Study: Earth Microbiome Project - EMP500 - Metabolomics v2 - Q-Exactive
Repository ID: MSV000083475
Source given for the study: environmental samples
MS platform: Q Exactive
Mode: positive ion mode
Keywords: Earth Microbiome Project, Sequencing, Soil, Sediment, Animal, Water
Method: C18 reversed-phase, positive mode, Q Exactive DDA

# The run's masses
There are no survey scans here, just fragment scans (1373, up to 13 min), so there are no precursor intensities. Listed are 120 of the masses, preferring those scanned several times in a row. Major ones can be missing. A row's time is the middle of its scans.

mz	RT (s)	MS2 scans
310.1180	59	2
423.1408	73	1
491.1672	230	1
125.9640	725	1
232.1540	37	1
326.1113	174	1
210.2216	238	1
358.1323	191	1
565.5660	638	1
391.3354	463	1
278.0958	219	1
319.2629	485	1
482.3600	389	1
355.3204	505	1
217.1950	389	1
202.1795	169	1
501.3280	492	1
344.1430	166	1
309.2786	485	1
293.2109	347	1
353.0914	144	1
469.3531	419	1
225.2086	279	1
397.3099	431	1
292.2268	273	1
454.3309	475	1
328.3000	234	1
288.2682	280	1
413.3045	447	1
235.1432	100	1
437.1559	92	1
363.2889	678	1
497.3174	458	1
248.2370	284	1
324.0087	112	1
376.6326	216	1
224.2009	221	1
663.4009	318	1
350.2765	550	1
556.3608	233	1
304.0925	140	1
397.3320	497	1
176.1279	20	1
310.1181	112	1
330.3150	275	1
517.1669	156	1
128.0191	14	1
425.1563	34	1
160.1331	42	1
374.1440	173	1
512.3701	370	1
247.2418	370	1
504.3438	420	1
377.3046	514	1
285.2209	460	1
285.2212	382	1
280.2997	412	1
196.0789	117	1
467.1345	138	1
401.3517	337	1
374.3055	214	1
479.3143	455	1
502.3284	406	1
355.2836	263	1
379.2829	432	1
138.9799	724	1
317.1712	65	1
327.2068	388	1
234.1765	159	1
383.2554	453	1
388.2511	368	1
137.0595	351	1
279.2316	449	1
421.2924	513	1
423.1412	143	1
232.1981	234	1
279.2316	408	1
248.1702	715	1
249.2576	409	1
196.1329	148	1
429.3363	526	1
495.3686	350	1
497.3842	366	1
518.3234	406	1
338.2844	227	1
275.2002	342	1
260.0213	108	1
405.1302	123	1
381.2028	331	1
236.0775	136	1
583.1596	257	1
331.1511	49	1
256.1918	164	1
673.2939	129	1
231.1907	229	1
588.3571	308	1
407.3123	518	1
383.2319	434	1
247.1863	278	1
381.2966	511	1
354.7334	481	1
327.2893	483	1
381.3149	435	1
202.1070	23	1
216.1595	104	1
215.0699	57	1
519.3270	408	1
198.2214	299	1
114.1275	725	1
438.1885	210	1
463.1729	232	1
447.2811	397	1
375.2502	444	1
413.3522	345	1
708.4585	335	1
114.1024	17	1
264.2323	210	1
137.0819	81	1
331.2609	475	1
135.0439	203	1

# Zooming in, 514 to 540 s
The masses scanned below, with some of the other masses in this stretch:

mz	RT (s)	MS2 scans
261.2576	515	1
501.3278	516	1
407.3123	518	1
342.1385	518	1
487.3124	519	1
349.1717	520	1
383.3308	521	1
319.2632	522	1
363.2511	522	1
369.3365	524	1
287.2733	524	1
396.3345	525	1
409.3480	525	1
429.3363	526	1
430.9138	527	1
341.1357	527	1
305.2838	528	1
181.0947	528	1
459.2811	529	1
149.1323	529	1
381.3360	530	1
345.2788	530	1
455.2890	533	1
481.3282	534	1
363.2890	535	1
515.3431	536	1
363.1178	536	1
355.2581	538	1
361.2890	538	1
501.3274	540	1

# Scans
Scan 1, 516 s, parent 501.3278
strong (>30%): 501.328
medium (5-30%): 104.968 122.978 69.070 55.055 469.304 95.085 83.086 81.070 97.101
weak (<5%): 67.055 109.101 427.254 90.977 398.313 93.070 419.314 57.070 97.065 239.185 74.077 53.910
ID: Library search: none. No formula scored well. Small ions: 109.101 C8H13+, 97.101 C7H13+, 97.065 C6H9O+, 95.085 C7H11+, 93.070 C7H9+, 83.086 C6H11+, 81.070 C6H9+, 69.070 C5H9+, 67.055 C5H7+, 57.070 C4H9+.

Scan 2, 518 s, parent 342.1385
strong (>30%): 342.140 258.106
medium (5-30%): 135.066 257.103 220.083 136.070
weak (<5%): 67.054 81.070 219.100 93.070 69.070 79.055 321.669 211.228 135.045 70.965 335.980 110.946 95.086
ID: Best ion formula, uncertain: C16H17N6O3+. The selected precursor is its M+1 isotope peak.

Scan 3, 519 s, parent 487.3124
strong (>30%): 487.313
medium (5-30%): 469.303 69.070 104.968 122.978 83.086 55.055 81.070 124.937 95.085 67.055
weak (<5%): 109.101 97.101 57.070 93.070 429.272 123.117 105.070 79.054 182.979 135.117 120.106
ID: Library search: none. No formula scored well. Precursor loses H2O to 469.303. Small ions: 135.117 C10H15+, 123.117 C9H15+, 109.101 C8H13+, 105.070 C8H9+, 97.101 C7H13+, 95.085 C7H11+, 93.070 C7H9+, 83.086 C6H11+, 81.070 C6H9+, 79.054 C6H7+, 69.070 C5H9+, 57.070 C4H9+.

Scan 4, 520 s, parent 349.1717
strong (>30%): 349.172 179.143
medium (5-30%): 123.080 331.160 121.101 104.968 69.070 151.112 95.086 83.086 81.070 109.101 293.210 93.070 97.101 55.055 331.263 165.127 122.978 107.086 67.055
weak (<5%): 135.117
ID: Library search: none. Tentative formulas, best first: C13H25N4O7+, score 0.88. Top candidate: [M+H]+ of C13H24N4O7. If C13H25N4O7+: fragment formulas: 331.160 C13H23N4O6+, 165.127 C11H17O+, 151.112 C10H15O+, 135.117 C10H15+, 123.080 C8H11O+, 109.101 C8H13+, 107.086 C8H11+, 97.101 C7H13+, 95.086 C7H11+, 93.070 C7H9+, 83.086 C6H11+, 81.070 C6H9+, 69.070 C5H9+, 67.055 C5H7+, 55.055 C4H7+. Precursor loses H2O to 331.160.

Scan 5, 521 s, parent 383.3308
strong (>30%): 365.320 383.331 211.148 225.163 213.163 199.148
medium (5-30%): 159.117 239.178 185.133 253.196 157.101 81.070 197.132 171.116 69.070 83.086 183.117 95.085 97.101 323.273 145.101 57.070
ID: Ion formula C27H43O+; adduct and structure open. Confidence 1.00. Likely class: Steroids and steroid derivatives.
Fragment ions:
  57.070 C4H9+
  69.070 C5H9+
  81.070 C6H9+
  83.086 C6H11+
  95.085 C7H11+
  97.101 C7H13+
  145.101 C11H13+
  157.101 C12H13+
  159.117 C12H15+
  171.116 C13H15+
  183.117 C14H15+
  185.133 C14H17+
  197.132 C15H17+
  199.148 C15H19+
  211.148 C16H19+
  213.163 C16H21+
  225.163 C17H21+
  239.178 C18H23+
  323.273 C24H35+ (loss of C3H8O)
  365.320 C27H41+ (loss of H2O)
  383.331 precursor

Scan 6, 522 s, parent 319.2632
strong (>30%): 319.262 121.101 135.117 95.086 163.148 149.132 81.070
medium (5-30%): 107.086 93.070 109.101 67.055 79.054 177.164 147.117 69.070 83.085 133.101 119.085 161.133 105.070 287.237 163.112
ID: Ion formula C21H35O2+; adduct and structure open. Confidence 1.00.
Fragment ions:
  67.055 C5H7+
  69.070 C5H9+
  79.054 C6H7+
  81.070 C6H9+
  83.085 C6H11+
  93.070 C7H9+
  95.086 C7H11+
  105.070 C8H9+
  107.086 C8H11+
  109.101 C8H13+
  119.085 C9H11+
  133.101 C10H13+
  135.117 C10H15+
  147.117 C11H15+
  149.132 C11H17+
  161.133 C12H17+
  163.112 C11H15O+
  163.148 C12H19+
  177.164 C13H21+
  287.237 C20H31O+ (loss of CH4O)
  319.262 precursor

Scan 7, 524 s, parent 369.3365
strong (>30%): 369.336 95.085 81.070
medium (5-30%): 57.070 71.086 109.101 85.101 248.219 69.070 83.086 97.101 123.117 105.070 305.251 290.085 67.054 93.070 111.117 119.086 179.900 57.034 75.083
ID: Probably MG 20:0, C23H46O4, as [M+H-H2O]+. Confidence 0.78.
Fragment ions:
  57.034 C3H5O+
  57.070 C4H9+
  67.054 C5H7+
  69.070 C5H9+
  71.086 C5H11+
  81.070 C6H9+
  83.086 C6H11+
  85.101 C6H13+
  93.070 C7H9+
  95.085 C7H11+
  97.101 C7H13+
  105.070 C8H9+
  109.101 C8H13+
  111.117 C8H15+
  119.086 C9H11+
  123.117 C9H15+
  369.336 precursor

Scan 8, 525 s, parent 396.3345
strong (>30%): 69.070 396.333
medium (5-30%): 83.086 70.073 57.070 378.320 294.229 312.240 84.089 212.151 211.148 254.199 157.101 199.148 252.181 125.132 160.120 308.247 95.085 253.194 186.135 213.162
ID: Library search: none. No formula scored well. Small ions: 157.101 C12H13+, 125.132 C9H17+, 95.085 C7H11+, 83.086 C6H11+, 69.070 C5H9+.

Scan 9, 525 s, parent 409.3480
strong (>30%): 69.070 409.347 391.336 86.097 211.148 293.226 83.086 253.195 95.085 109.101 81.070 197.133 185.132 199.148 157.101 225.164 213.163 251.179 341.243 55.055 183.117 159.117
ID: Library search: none. No formula scored well. Small ions: 159.117 C12H15+, 157.101 C12H13+, 109.101 C8H13+, 95.085 C7H11+, 86.097 C5H12N+, 83.086 C6H11+, 81.070 C6H9+, 69.070 C5H9+. Often a marker: 86.097 (leucine or isoleucine immonium); isomers are possible.

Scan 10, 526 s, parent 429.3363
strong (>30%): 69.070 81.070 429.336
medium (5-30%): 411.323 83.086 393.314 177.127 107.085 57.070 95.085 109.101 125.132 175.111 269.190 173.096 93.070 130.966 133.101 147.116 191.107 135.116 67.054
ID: Formula C28H44O3, ion [M+H]+. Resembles Ergosterol peroxide (CC(C)C(C)C=CC(C)C1CCC2C1(C)CCC1C23C=CC2(CC(O)CCC12C)OO3) but not peak for peak; possibly an isomer. (Lipids and lipid-like molecules > Steroids and steroid derivatives).
Fragment ions:
  57.070 C4H9+
  67.054 C5H7+
  69.070 C5H9+
  81.070 C6H9+
  83.086 C6H11+
  93.070 C7H9+
  95.085 C7H11+
  107.085 C8H11+
  109.101 C8H13+
  125.132 C9H17+
  133.101 C10H13+
  135.116 C10H15+
  147.116 C11H15+
  175.111 C12H15O+
  269.190 C19H25O+
  393.314 C28H41O+ (loss of 2 H2O)
  429.336 precursor

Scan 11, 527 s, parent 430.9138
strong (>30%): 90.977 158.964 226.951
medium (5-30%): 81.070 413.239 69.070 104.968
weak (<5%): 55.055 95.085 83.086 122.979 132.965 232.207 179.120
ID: Likely salt cluster ion. Confidence 0.84.

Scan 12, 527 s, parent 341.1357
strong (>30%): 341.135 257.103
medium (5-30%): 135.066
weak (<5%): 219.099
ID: Ion C16H17N6O3+, likely [M+H]+ of C16H16N6O3; structure open. Confidence 0.74.
Chance of each structure for C16H16N6O3 [M+H]+:
  clathridimine, CN1C(=N)NC(=Nc2nc(Cc3ccc4c(c3)OCO4)cn2C)C1=O, p=13%
  Cc1noc(CNc2ncc(Cc3ccc4c(c3)OCO4)c(N)n2)n1 (in silico), p=5%
  not listed, p=82%
Fragment ions:
  135.066 C6H7N4+
  219.099 C9H11N6O+
  257.103 C13H13N4O2+ (loss of C3H4N2O)
  341.135 precursor

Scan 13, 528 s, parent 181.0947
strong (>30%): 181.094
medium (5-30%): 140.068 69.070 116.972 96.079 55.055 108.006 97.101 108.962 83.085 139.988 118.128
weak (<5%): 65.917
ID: Ion C7H14N2NaO2+, likely [M+Na]+ of C7H14N2O2; structure open. This scan alone may not settle the call. Confidence 0.90.
Chance of each structure for C7H14N2O2 [M+Na]+:
  N-(diethylcarbamoyl)acetamide, CCN(CC)C(=O)NC(C)=O, p=27%
  not listed, p=73%
Fragment ions:
  55.055 C4H7+
  69.070 C5H9+
  83.085 C6H11+ (loss of CH3N2NaO2)
  96.079 C4H11NNa+ (loss of C3H3NO2)
  97.101 C7H13+ (loss of HN2NaO2)
  108.006 C3H3NNaO2+ (loss of C4H11N)
  140.068 C5H11NNaO2+ (loss of C2H3N)
  181.094 precursor

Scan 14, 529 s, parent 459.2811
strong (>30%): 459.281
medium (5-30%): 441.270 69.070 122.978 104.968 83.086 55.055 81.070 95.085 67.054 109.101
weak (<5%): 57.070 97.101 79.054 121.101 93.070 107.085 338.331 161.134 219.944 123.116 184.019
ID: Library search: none. No formula scored well. Precursor loses H2O to 441.270. Small ions: 123.116 C9H15+, 109.101 C8H13+, 107.085 C8H11+, 97.101 C7H13+, 95.085 C7H11+, 93.070 C7H9+, 83.086 C6H11+, 81.070 C6H9+, 79.054 C6H7+, 69.070 C5H9+, 67.054 C5H7+, 57.070 C4H9+.

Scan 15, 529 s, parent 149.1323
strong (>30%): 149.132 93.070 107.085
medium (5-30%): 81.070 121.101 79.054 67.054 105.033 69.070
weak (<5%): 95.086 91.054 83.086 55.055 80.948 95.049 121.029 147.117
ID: Ion formula C11H17+; adduct and structure open. Confidence 1.00.
Fragment ions:
  55.055 C4H7+ (loss of C7H10)
  67.054 C5H7+ (loss of C6H10)
  69.070 C5H9+ (loss of C6H8)
  79.054 C6H7+ (loss of C5H10)
  81.070 C6H9+ (loss of C5H8)
  83.086 C6H11+ (loss of C5H6)
  91.054 C7H7+ (loss of C4H10)
  93.070 C7H9+ (loss of C4H8)
  95.086 C7H11+ (loss of C4H6)
  107.085 C8H11+ (loss of C3H6)
  149.132 precursor

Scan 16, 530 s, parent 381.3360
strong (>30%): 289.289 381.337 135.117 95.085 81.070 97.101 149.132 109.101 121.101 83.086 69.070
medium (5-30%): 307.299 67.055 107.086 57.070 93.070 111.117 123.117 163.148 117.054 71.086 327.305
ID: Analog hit: MG 18:1 | [M+H-H2O]+ | delta +42.0470 | +C3H6. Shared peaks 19, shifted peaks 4. That gives C24H45O3+. Likely change: C3H6 more (longer chain). Treat the relationship as a lead only.
Fragment ions:
  81.070 C6H9+
  83.086 C6H11+
  93.070 C7H9+
  95.085 C7H11+
  97.101 C7H13+
  107.086 C8H11+
  109.101 C8H13+
  111.117 C8H15+
  123.117 C9H15+
  135.117 C10H15+
  149.132 C11H17+
  163.148 C12H19+
  289.289 C21H37+ (loss of C3H8O3)
  307.299 C21H39O+ (loss of C3H6O2)
  381.337 precursor

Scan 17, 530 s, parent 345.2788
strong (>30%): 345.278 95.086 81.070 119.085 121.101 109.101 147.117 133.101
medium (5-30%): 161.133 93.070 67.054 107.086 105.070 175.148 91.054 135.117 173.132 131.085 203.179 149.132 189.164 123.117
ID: Ion formula C23H37O2+; adduct and structure open. Confidence 1.00.
Fragment ions:
  67.054 C5H7+
  81.070 C6H9+
  91.054 C7H7+
  93.070 C7H9+
  95.086 C7H11+
  105.070 C8H9+
  107.086 C8H11+
  109.101 C8H13+
  119.085 C9H11+
  123.117 C9H15+
  131.085 C10H11+
  133.101 C10H13+
  135.117 C10H15+
  147.117 C11H15+
  149.132 C11H17+
  161.133 C12H17+
  173.132 C13H17+
  175.148 C13H19+
  189.164 C14H21+
  203.179 C15H23+
  345.278 precursor

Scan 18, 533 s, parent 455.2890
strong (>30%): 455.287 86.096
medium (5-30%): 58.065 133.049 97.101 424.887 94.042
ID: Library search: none. Tentative formulas, best first: C27H39N2O4+, score 0.13. Small ions: 97.101 C7H13+, 86.096 C5H12N+, 58.065 C3H8N+. Often a marker: 86.096 (leucine or isoleucine immonium); isomers are possible.

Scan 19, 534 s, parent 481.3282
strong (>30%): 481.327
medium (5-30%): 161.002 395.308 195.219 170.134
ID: Best ion formula, uncertain: C29H46NaO4+. This scan alone may not settle the call.

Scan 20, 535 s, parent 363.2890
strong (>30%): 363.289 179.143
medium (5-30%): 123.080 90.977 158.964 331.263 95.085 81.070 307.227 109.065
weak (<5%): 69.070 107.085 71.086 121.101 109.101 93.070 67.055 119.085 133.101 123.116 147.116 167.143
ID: [M+H]+ of C23H38O3; a weak lead is methyl 11-(3,4-dimethyl-5-pentylfuran-2-yl)undec-10-enoate, CCCCCc1oc(C=CCCCCCCCCC(=O)OC)c(C)c1C or something close to it. Confidence 0.52. Likely class: Fatty Acyls.
Chance of each structure for C23H38O3 [M+H]+:
  methyl 11-(3,4-dimethyl-5-pentylfuran-2-yl)undec-10-enoate, CCCCCc1oc(C=CCCCCCCCCC(=O)OC)c(C)c1C, p=35%
  not listed, p=65%
Fragment ions:
  67.055 C5H7+
  69.070 C5H9+
  71.086 C5H11+
  81.070 C6H9+
  93.070 C7H9+
  95.085 C7H11+
  107.085 C8H11+
  109.065 C7H9O+
  109.101 C8H13+
  119.085 C9H11+
  123.080 C8H11O+
  123.116 C9H15+
  133.101 C10H13+
  179.143 C12H19O+
  307.227 C19H31O3+ (loss of C4H8)
  331.263 C22H35O2+ (loss of CH4O)
  363.289 precursor

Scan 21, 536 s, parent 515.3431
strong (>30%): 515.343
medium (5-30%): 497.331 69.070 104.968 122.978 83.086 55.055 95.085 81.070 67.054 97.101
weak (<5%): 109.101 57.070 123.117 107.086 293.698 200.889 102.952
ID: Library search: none. No formula scored well. Precursor loses H2O to 497.331. Small ions: 123.117 C9H15+, 109.101 C8H13+, 107.086 C8H11+, 97.101 C7H13+, 95.085 C7H11+, 83.086 C6H11+, 81.070 C6H9+, 69.070 C5H9+, 67.054 C5H7+.

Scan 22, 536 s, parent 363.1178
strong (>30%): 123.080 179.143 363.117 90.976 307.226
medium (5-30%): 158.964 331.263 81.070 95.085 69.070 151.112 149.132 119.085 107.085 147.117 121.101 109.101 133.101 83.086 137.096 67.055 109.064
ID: Best ion formula, uncertain: C16H16N6NaO3+. This ion alone may not settle the call.

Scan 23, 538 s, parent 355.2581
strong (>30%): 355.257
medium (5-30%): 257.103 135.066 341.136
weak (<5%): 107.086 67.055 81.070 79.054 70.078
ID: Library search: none. No formula scored well. Small ions: 135.066 C6H7N4+, 81.070 C6H9+, 79.054 C6H7+.

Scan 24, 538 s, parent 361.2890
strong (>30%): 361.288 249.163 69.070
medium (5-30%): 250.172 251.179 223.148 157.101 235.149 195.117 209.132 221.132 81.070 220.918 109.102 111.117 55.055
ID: Best ion formula, uncertain: C27H37+. Confidence 0.78.
Fragment ions:
  55.055 C4H7+
  69.070 C5H9+
  81.070 C6H9+
  109.102 C8H13+
  111.117 C8H15+
  157.101 C12H13+
  195.117 C15H15+
  209.132 C16H17+
  221.132 C17H17+
  223.148 C17H19+
  249.163 C19H21+
  250.172 C19H22+•
  251.179 C19H23+
  361.288 precursor

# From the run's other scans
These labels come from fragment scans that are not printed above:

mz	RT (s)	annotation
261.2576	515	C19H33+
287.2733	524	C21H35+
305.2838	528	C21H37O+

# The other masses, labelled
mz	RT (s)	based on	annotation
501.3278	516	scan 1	no label
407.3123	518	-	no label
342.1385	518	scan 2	perhaps an isotope peak of C16H17N6O3+
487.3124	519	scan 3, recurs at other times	no label (perhaps background, or a peak's tail)
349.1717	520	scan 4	no label
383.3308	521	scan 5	C27H43O+
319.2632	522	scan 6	C21H35O2+
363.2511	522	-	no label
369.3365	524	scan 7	likely MG 20:0, C23H46O4 [M+H-H2O]+
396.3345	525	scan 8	no label
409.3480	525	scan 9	no label
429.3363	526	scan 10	tentatively Ergosterol peroxide or an isomer, C28H44O3 [M+H]+
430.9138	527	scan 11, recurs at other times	probably a salt cluster ion (perhaps background, or a peak's tail)
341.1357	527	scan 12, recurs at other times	probably C16H16N6O3 [M+H]+ (perhaps background, or a peak's tail)
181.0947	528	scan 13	probably C7H14N2O2 [M+Na]+
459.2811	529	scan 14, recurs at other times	no label (perhaps background, or a peak's tail)
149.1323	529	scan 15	C11H17+
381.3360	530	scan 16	C24H45O3+
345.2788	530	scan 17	C23H37O2+
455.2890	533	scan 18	no label
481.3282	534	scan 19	tentatively C29H46NaO4+
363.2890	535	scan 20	tentatively methyl 11-(3,4-dimethyl-5-pentylfuran-2-yl)undec-10-enoate or an isomer, C23H38O3 [M+H]+
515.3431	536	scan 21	no label
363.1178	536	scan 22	tentatively C16H16N6NaO3+
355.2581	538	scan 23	no label
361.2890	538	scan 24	tentatively C27H37+
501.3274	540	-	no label